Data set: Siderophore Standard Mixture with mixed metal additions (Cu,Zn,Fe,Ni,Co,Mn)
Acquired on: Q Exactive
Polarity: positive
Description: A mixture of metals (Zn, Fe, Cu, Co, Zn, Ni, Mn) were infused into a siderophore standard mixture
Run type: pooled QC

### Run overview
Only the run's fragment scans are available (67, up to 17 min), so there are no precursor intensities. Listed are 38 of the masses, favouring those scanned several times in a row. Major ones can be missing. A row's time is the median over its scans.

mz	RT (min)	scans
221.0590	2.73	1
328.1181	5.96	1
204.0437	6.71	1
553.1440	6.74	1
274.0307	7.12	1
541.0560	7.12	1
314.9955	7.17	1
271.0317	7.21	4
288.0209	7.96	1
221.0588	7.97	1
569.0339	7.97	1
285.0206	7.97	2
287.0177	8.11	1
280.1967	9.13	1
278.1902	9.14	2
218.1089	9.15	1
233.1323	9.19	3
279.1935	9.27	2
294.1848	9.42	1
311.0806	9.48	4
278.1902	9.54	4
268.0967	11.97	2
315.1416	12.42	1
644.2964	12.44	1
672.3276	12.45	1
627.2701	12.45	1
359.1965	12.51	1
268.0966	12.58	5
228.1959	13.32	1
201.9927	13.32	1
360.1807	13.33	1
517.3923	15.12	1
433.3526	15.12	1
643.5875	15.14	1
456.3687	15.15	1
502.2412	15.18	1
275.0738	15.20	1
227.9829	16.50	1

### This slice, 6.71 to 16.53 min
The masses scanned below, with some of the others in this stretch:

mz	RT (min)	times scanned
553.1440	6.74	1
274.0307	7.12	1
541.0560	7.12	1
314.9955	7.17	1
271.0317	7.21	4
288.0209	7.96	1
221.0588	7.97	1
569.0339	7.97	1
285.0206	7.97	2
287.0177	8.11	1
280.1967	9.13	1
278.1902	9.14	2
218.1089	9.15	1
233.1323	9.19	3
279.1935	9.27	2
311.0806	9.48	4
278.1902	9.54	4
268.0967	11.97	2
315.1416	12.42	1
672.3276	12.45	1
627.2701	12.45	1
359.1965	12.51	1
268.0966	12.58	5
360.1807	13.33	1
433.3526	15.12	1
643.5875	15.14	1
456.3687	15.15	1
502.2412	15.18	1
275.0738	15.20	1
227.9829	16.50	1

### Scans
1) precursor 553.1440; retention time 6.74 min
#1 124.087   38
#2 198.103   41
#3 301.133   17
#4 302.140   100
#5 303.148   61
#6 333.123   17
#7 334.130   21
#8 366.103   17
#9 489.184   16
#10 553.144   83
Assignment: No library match. Ranked ion formulas (unconfirmed): C21H26N6O10P+ 0.19. By mass alone: 124.087 C6H10N3+.

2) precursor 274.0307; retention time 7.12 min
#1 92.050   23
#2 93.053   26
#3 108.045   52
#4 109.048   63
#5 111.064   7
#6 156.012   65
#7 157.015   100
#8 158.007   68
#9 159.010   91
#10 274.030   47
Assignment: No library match. Formula: undetermined. By mass alone: 108.045 C6H6NO+.

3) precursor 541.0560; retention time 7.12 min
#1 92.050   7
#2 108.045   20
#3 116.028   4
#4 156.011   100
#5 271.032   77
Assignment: Possibly a dimer of the ion at 271.032. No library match. Formula: undetermined. By mass alone: 108.045 C6H6NO+, 92.050 C6H6N+.

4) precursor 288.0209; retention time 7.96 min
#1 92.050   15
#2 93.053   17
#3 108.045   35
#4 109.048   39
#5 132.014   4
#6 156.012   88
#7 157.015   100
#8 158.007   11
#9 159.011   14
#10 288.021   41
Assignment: [M+H]+ of C10H10ClN3O3S; best candidate, uncertain: Cc1onc(NS(=O)(=O)c2ccc(N)cc2)c1Cl.
Peaks: m/z 92.050 C6H6N+ | m/z 108.045 C6H6NO+ | m/z 156.012 C6H6NO2S+ | m/z 159.011 C6H7O3S+ | m/z 288.021 C10H11ClN3O3S+ (precursor)
Candidates for C10H10ClN3O3S [M+H]+, with the chance of each: Cc1onc(NS(=O)(=O)c2ccc(N)cc2)c1Cl: 65% | none of these: 35%

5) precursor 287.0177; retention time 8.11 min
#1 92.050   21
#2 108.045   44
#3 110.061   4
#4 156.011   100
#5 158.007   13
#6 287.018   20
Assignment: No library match. Formula: undetermined. By mass alone: 108.045 C6H6NO+.

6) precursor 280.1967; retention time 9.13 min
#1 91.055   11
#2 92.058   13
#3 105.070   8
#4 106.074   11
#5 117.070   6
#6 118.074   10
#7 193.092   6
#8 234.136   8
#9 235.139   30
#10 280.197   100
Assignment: Ion formula probably C20H24N+. The selected precursor is its M+2 isotope peak.

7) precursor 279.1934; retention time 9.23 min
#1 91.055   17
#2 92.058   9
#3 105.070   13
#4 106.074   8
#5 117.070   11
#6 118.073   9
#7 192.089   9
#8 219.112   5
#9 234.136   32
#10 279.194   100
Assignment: Ion formula C20H24N+; adduct and structure open. The selected precursor is its M+1 isotope peak.

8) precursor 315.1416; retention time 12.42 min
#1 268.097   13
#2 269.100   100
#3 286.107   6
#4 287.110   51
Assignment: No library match. Ranked ion formulas (unconfirmed): C13H24NaO7+ 0.25. Neutral losses: C2H4 to 287.110, C2H6O to 269.100.

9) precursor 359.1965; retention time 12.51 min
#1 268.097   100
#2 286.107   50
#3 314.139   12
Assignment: Ion formula probably C20H27N2O4+. Much of the strong signal is not assigned to this ion.

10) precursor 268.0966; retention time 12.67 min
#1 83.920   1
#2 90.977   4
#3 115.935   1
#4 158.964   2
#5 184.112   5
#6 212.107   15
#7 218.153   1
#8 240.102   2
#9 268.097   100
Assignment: Ion formula C16H14NO3+; adduct and structure open. Class: Coumarins and derivatives.
Peaks: m/z 184.112 C13H14N+ | m/z 212.107 C14H14NO+ | m/z 240.102 C15H14NO2+ | m/z 268.097 C16H14NO3+ (precursor)

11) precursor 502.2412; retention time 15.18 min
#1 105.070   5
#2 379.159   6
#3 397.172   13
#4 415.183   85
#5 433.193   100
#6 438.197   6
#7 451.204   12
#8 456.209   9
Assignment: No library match. Ranked ion formulas (unconfirmed): C20H41NO11P+ 0.42.

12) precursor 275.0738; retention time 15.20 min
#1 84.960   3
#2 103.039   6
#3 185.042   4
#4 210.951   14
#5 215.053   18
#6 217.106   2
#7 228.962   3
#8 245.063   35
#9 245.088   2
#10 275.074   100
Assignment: Ion formula probably C9H16NaO8+.
Peaks: m/z 103.039 C4H7O3+ | m/z 185.042 C6H10NaO5+ | m/z 215.053 C7H12NaO6+ | m/z 245.063 C8H14NaO7+ | m/z 275.074 C9H16NaO8+ (precursor)
Candidates for C9H16O8 [M+Na]+, with the chance of each: acetyloxymethoxymethoxymethoxymethoxymethyl acetate, CC(=O)OCOCOCOCOCOC(C)=O: 35% | CC(=O)OCOCOC(CO)CC(=O)OCO: 4% | none of these: 61%

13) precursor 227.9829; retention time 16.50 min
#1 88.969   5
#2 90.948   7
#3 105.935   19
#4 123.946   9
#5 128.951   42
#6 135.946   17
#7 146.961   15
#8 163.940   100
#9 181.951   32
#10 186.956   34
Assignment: Likely inorganic or metal-containing ion.

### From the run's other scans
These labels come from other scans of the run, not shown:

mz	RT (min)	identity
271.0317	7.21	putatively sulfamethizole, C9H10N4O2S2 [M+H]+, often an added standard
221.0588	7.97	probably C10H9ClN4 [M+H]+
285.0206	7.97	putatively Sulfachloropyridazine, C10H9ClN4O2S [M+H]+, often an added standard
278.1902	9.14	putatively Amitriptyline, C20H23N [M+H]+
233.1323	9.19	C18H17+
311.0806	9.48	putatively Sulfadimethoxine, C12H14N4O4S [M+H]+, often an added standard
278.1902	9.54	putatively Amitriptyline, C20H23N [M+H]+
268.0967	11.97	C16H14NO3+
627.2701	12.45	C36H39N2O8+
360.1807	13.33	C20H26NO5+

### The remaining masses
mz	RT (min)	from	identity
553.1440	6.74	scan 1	unassigned
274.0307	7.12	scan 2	unassigned
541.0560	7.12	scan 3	unassigned
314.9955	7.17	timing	probably [M+2Na-H]+ of the molecule that gives 271.0317 (putatively sulfamethizole), often an added standard
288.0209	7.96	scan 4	tentatively Cc1onc(NS(=O)(=O)c2ccc(N)cc2)c1Cl, C10H10ClN3O3S [M+H]+, often an added standard
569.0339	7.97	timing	probably [2M+H]+ of the molecule that gives 285.0206 (putatively Sulfachloropyridazine), often an added standard
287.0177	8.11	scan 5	unassigned
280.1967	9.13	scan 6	perhaps an isotope peak of C20H24N+
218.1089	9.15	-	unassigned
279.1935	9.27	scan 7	perhaps an isotope peak of C20H24N+
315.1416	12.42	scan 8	unassigned
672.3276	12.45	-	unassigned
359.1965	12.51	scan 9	tentatively C20H27N2O4+ (the spectrum may be mixed)
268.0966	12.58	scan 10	C16H14NO3+
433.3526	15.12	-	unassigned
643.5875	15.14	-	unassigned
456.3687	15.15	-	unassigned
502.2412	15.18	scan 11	unassigned
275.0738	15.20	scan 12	tentatively C9H16NaO8+
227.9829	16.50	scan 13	probably an inorganic or metal-containing ion

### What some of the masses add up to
- At 7.21 min, 2 masses probably come from one molecule, putatively sulfamethizole (C9H10N4O2S2), often an added standard: 271.0317 [M+H]+ and 314.9955 [M+2Na-H]+.
- At 7.97 min, 2 masses probably come from one molecule, putatively Sulfachloropyridazine (C10H9ClN4O2S), often an added standard: 285.0206 [M+H]+ and 569.0339 [2M+H]+.